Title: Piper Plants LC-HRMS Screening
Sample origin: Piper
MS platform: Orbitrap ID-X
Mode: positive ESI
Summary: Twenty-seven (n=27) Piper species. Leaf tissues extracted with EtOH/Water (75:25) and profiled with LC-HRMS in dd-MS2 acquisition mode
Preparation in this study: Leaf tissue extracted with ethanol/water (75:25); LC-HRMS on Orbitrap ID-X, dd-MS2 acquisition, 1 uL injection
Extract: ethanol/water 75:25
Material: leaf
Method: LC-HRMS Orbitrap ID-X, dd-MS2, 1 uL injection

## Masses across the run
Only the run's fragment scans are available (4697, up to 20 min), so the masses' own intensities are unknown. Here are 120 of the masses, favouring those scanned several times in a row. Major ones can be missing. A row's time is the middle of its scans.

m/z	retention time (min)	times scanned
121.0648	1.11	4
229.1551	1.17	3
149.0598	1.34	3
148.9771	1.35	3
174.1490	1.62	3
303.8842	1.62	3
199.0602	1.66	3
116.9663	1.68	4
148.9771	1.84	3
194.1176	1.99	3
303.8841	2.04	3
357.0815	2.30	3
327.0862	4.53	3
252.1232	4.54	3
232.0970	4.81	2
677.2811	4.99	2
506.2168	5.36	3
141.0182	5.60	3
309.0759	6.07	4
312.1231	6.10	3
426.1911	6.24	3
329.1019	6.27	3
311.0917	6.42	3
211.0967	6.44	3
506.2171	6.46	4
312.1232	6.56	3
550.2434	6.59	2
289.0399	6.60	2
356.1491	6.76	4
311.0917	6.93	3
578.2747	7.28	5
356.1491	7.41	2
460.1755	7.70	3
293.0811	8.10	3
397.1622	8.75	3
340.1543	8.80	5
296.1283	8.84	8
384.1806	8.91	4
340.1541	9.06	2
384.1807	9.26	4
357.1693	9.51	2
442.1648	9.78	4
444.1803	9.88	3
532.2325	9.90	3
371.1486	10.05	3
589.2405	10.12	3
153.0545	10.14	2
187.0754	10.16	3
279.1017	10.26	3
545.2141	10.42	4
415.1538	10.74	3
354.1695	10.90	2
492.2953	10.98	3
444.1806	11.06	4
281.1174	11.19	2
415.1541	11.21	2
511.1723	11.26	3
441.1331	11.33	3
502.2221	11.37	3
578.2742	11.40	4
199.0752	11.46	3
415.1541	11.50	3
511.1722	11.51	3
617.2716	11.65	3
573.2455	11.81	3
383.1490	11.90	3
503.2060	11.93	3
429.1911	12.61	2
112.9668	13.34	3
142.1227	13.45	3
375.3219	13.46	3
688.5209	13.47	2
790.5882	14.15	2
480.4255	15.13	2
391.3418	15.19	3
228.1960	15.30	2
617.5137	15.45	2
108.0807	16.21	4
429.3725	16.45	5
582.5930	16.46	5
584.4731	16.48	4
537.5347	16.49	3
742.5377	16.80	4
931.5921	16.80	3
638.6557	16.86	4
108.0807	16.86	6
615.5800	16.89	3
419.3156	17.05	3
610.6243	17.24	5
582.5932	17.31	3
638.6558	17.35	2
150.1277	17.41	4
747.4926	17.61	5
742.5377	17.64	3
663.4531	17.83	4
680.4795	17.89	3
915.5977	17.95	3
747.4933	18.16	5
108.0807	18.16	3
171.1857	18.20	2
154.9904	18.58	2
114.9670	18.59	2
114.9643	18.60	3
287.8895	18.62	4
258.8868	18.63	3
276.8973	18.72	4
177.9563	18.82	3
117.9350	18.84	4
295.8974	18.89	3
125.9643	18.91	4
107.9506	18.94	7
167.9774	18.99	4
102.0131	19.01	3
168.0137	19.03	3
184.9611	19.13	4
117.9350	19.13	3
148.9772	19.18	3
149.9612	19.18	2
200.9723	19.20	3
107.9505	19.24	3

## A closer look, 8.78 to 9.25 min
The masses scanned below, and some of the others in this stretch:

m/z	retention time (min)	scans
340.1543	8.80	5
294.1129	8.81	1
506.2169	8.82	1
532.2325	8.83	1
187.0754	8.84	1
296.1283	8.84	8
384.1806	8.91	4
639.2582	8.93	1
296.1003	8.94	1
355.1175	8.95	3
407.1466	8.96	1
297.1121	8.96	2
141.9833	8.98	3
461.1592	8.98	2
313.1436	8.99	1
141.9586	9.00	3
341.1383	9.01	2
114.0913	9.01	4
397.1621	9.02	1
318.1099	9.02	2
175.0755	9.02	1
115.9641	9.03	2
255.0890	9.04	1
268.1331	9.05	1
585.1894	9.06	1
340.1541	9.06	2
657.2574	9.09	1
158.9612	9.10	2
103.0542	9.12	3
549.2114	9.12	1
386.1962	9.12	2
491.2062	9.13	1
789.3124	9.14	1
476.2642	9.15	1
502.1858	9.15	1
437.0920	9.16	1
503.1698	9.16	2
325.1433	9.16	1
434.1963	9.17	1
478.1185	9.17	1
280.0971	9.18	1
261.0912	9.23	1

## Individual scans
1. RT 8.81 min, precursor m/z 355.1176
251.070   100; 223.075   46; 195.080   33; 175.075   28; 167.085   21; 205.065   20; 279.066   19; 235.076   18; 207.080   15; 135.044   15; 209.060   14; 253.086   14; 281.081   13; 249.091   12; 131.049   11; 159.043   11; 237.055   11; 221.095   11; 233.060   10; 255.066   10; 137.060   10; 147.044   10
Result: Ion C20H19O6+, likely [M+H]+ of C20H18O6; structure open. Estimated probability 0.88.
Peak assignments:
  281.081: C17H13O4+ (C3H6O2 lost)
  253.086: C16H13O3+
  251.070: C16H11O3+
  249.091: C17H13O2+
  237.055: C15H9O3+
  235.076: C16H11O2+
  233.060: C16H9O2+
  223.075: C15H11O2+
  221.095: C16H13O+
  209.060: C14H9O2+
  207.080: C15H11O+
  205.065: C15H9O+
  195.080: C14H11O+
  175.075: C11H11O2+
  167.085: C13H11+
  159.043: C10H7O2+
  147.044: C9H7O2+
  137.060: C8H9O2+
  135.044: C8H7O2+
  131.049: C9H7O+

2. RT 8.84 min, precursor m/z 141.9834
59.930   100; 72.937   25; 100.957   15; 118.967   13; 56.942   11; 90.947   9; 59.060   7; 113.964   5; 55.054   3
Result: Reads as inorganic or metal-containing ion. Estimated probability 0.80.

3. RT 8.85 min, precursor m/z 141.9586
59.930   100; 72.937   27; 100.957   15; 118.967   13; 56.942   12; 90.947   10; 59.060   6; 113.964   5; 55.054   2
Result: Reads as inorganic or metal-containing ion. Estimated probability 0.80.

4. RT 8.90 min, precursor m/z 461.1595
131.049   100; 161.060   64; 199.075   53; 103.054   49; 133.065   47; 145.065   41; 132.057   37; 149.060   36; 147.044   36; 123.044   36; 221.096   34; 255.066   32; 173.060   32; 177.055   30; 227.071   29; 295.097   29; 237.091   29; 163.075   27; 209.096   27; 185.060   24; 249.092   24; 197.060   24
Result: Best ion formula, uncertain: C27H25O7+. Estimated probability 0.88.
Peak assignments:
  255.066: C15H11O4+
  237.091: C16H13O2+
  227.071: C14H11O3+
  221.096: C16H13O+
  209.096: C15H13O+
  199.075: C13H11O2+
  197.060: C13H9O2+
  185.060: C12H9O2+
  177.055: C10H9O3+
  173.060: C11H9O2+
  163.075: C10H11O2+
  161.060: C10H9O2+
  149.060: C9H9O2+
  147.044: C9H7O2+
  145.065: C10H9O+
  133.065: C9H9O+
  132.057: C9H8O+•
  131.049: C9H7O+
  123.044: C7H7O2+
  103.054: C8H7+

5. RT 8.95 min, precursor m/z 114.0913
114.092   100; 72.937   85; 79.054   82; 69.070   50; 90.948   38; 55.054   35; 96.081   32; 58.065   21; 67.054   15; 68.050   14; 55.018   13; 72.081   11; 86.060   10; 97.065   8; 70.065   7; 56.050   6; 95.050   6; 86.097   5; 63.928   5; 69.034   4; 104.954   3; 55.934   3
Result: Ion C6H12NO+, likely [M+H]+ of C6H11NO; structure open. Estimated probability 0.79.
Chance of each structure:
  Caprolactam, OC1=NCCCCC1 as [M+H]+: 12%
  Aminocaproic acid, NCCCCCC(=O)O as [M+H-H2O]+: 4%
  Leucine, CC(C)CC(N)C(=O)O as [M+H-H2O]+: 4%
  3-iminohexan-2-one, CCCC(=N)C(C)=O as [M+H]+: 3%
  something else: 77%
Peak assignments:
  114.092: precursor
  97.065: C6H9O+ (NH3 lost)
  96.081: C6H10N+ (H2O lost)
  86.097: C5H12N+ (CO lost)
  86.060: C4H8NO+ (C2H4 lost)
  79.054: C6H7+ (H2O + NH3 lost)
  72.081: C4H10N+ (C2H2O lost)
  70.065: C4H8N+ (C2H4O lost)
  69.070: C5H9+ (CH3NO lost)
  69.034: C4H5O+ (C2H7N lost)
  68.050: C4H6N+ (C2H6O lost)
  67.054: C5H7+ (CH5NO lost)
  58.065: C3H8N+ (C3H4O lost)
  56.050: C3H6N+ (C3H6O lost)
  55.054: C4H7+ (C2H5NO lost)
  55.018: C3H3O+ (C3H9N lost)

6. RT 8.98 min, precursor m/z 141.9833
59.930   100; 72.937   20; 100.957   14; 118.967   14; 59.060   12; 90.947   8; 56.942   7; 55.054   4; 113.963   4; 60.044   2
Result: Reads as inorganic or metal-containing ion. Estimated probability 0.80.

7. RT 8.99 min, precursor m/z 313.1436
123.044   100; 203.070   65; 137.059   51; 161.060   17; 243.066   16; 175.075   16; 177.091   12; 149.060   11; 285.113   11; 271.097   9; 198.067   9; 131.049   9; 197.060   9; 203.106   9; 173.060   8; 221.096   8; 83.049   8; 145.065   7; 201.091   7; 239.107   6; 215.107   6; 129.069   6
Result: Ion formula C19H21O4+; adduct and structure open. Estimated probability 1.00.
Peak assignments:
  271.097: C16H15O4+ (C3H6 lost)
  243.066: C14H11O4+ (C5H10 lost)
  239.107: C16H15O2+ (C3H6O2 lost)
  221.096: C16H13O+ (C3H8O3 lost)
  215.107: C14H15O2+ (C5H6O2 lost)
  203.106: C13H15O2+
  203.070: C12H11O3+
  201.091: C13H13O2+
  197.060: C13H9O2+
  177.091: C11H13O2+
  175.075: C11H11O2+
  173.060: C11H9O2+
  161.060: C10H9O2+
  149.060: C9H9O2+
  145.065: C10H9O+
  137.059: C8H9O2+
  131.049: C9H7O+
  129.069: C10H9+
  123.044: C7H7O2+
  83.049: C5H7O+

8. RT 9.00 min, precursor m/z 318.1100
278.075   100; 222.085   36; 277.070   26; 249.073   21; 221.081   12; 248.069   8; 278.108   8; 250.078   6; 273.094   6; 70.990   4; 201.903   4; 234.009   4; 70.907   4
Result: Ion formula C18H17NNaO3+; adduct and structure open. This ion alone may not settle the call. Some main peaks are unassigned, so the spectrum may be mixed.

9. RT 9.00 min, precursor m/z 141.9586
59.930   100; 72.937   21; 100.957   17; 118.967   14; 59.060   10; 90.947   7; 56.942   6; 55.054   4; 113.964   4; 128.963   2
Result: Reads as inorganic or metal-containing ion. Estimated probability 0.80.

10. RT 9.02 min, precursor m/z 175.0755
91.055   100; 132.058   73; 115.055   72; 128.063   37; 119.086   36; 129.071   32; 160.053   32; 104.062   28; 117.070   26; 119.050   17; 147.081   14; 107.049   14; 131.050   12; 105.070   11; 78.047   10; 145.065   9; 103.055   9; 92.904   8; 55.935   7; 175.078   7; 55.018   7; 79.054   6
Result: Ion formula C11H11O2+; adduct and structure open. This scan alone may not settle the call. Estimated probability 0.98.
Peak assignments:
  145.065: C10H9O+ (CH2O lost)
  128.063: C10H8+•
  119.086: C9H11+ (C2O2 lost)
  119.050: C8H7O+ (C3H4O lost)
  117.070: C9H9+ (C2H2O2 lost)
  115.055: C9H7+ (C2H4O2 lost)
  107.049: C7H7O+ (C4H4O lost)
  105.070: C8H9+ (C3H2O2 lost)
  104.062: C8H8+•
  103.055: C8H7+ (C3H4O2 lost)
  91.055: C7H7+ (C4H4O2 lost)
  79.054: C6H7+ (C5H4O2 lost)
  55.018: C3H3O+

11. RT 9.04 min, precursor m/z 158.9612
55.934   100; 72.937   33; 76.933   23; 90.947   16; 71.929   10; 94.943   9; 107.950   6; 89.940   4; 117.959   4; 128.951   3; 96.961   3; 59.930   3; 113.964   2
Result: Reads as inorganic or metal-containing ion. Estimated probability 0.80.

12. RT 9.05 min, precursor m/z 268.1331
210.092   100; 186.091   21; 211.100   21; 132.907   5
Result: Ion C17H18NO2+, likely [M+H]+ of C17H17NO2; structure open. Estimated probability 0.71.
Chance of each structure for C17H17NO2 [M+H]+:
  6-Azaequilenin, CC12CCc3c(cnc4cc(O)ccc34)C1CCC2=O: 37%
  something else: 63%
Peak assignments:
  210.092: C14H12NO+ (C3H6O lost)
  186.091: C12H12NO+ (C5H6O lost)

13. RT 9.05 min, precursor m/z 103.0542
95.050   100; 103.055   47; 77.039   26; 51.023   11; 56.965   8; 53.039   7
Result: Ion formula C8H7+; adduct and structure open. Some main peaks are unassigned, so the spectrum may be mixed.

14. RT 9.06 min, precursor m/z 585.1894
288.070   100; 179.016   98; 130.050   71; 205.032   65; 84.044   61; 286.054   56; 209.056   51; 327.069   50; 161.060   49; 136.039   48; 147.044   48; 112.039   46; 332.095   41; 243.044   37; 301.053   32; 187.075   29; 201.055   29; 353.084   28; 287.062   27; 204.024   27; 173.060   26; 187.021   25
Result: Small ions: 130.050 C5H8NO3+, 112.039 C5H6NO2+, 84.044 C4H6NO+.

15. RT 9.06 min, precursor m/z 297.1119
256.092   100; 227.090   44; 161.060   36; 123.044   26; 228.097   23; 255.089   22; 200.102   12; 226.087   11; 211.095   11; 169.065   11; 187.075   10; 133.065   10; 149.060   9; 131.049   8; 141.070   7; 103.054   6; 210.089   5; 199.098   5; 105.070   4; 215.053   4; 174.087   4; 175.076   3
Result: Ion formula C18H17O4+; adduct and structure open. This scan alone may not settle the call. Some main peaks are unassigned, so the spectrum may be mixed.

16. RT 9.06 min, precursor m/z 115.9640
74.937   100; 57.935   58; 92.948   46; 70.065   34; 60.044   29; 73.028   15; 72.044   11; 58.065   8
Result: Likely nickel adduct ion: NiC2H4NO+. Estimated probability 0.86.

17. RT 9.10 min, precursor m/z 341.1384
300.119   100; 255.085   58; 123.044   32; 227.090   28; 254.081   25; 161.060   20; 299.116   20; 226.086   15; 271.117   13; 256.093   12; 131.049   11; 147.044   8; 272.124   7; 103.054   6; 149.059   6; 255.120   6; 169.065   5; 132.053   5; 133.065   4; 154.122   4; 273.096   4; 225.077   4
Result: Best ion formula, uncertain: C20H21O5+. Some main peaks are unassigned, so the spectrum may be mixed.

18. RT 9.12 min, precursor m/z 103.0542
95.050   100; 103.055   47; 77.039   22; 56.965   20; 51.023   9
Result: Best ion formula, uncertain: C8H7+. Some main peaks are unassigned, so the spectrum may be mixed.

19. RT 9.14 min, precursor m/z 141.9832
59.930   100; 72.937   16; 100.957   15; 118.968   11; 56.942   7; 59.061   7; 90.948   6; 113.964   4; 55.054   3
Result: Reads as inorganic or metal-containing ion. Estimated probability 0.80.

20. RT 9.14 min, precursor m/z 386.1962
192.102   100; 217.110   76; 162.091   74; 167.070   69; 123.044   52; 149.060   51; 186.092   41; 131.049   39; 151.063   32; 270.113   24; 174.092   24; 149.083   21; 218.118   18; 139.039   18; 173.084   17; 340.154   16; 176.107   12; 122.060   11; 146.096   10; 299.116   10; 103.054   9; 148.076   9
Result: Ion formula C22H28NO5+; adduct and structure open. Estimated probability 0.97.
Peak assignments:
  340.154: C20H22NO4+ (C2H6O lost)
  270.113: C16H16NO3+
  218.118: C13H16NO2+
  217.110: C13H15NO2+•
  192.102: C11H14NO2+
  186.092: C12H12NO+
  176.107: C11H14NO+
  174.092: C11H12NO+
  173.084: C11H11NO+•
  167.070: C9H11O3+
  162.091: C10H12NO+
  151.063: C8H9NO2+•
  149.083: C9H11NO+•
  149.060: C9H9O2+
  148.076: C9H10NO+
  146.096: C10H12N+
  139.039: C7H7O3+
  131.049: C9H7O+
  123.044: C7H7O2+
  122.060: C7H8NO+
  103.054: C8H7+

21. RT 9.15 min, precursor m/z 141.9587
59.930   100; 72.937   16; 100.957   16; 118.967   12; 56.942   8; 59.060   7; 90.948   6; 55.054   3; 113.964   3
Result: Reads as inorganic or metal-containing ion. Estimated probability 0.80.

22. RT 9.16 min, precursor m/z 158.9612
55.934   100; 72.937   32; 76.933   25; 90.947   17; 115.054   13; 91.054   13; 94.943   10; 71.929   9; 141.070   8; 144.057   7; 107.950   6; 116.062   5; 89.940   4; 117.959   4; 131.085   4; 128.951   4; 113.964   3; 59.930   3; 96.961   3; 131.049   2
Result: Reads as inorganic or metal-containing ion. Estimated probability 0.80.

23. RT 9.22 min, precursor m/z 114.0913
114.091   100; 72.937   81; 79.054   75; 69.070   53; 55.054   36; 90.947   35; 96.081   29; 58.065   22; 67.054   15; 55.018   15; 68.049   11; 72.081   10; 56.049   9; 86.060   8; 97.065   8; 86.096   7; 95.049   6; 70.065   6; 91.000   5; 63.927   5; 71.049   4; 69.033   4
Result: Ion C6H12NO+, likely [M+H]+ of C6H11NO; structure open. Estimated probability 0.79.
Chance of each structure:
  Caprolactam, OC1=NCCCCC1 as [M+H]+: 12%
  Aminocaproic acid, NCCCCCC(=O)O as [M+H-H2O]+: 4%
  Leucine, CC(C)CC(N)C(=O)O as [M+H-H2O]+: 4%
  3-iminohexan-2-one, CCCC(=N)C(C)=O as [M+H]+: 3%
  something else: 77%
Peak assignments:
  114.091: precursor
  97.065: C6H9O+ (NH3 lost)
  96.081: C6H10N+ (H2O lost)
  86.096: C5H12N+ (CO lost)
  86.060: C4H8NO+ (C2H4 lost)
  79.054: C6H7+ (H2O + NH3 lost)
  72.081: C4H10N+ (C2H2O lost)
  71.049: C4H7O+ (C2H5N lost)
  70.065: C4H8N+ (C2H4O lost)
  69.070: C5H9+ (CH3NO lost)
  69.033: C4H5O+ (C2H7N lost)
  68.049: C4H6N+ (C2H6O lost)
  67.054: C5H7+ (CH5NO lost)
  58.065: C3H8N+ (C3H4O lost)
  56.049: C3H6N+ (C3H6O lost)
  55.054: C4H7+ (C2H5NO lost)
  55.018: C3H3O+ (C3H9N lost)

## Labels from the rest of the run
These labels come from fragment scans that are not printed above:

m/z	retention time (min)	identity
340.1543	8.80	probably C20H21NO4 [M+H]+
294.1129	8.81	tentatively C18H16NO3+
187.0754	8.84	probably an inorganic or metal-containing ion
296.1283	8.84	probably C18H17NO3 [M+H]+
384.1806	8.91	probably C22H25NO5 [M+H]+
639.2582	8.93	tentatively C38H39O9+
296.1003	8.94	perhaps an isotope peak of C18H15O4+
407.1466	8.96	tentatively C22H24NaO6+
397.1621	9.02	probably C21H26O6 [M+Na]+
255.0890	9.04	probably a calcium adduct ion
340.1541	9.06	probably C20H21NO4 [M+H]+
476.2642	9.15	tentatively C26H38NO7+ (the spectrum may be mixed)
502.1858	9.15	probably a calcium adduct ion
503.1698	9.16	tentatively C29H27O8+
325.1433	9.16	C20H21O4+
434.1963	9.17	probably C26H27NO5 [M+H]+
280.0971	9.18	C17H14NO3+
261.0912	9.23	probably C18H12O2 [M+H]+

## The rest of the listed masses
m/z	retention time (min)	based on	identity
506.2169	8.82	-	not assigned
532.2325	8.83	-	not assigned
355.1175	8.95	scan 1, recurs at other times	probably C20H18O6 [M+H]+ (perhaps background, or a peak's tail)
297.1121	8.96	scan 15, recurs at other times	probably C18H17O4+ (the spectrum may be mixed) (perhaps background, or a peak's tail)
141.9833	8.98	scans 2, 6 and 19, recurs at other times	probably an inorganic or metal-containing ion (perhaps background, or a peak's tail)
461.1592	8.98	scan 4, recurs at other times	tentatively C27H25O7+ (perhaps background, or a peak's tail)
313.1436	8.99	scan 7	C19H21O4+
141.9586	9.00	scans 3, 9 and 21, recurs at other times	probably an inorganic or metal-containing ion (perhaps background, or a peak's tail)
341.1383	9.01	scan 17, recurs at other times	tentatively C20H21O5+ (the spectrum may be mixed) (perhaps background, or a peak's tail)
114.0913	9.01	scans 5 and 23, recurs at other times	probably C6H11NO [M+H]+ (perhaps background, or a peak's tail)
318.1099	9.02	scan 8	probably C18H17NNaO3+ (the spectrum may be mixed)
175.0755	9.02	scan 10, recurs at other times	probably C11H11O2+ (perhaps background, or a peak's tail)
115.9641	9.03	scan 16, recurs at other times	probably a nickel adduct ion (perhaps background, or a peak's tail)
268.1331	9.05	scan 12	probably C17H17NO2 [M+H]+
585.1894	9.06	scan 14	not assigned
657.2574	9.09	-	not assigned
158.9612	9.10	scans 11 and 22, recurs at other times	probably an inorganic or metal-containing ion (perhaps background, or a peak's tail)
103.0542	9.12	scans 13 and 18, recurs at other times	probably C8H7+ (the spectrum may be mixed) (perhaps background, or a peak's tail)
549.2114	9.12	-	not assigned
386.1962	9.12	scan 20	C22H28NO5+
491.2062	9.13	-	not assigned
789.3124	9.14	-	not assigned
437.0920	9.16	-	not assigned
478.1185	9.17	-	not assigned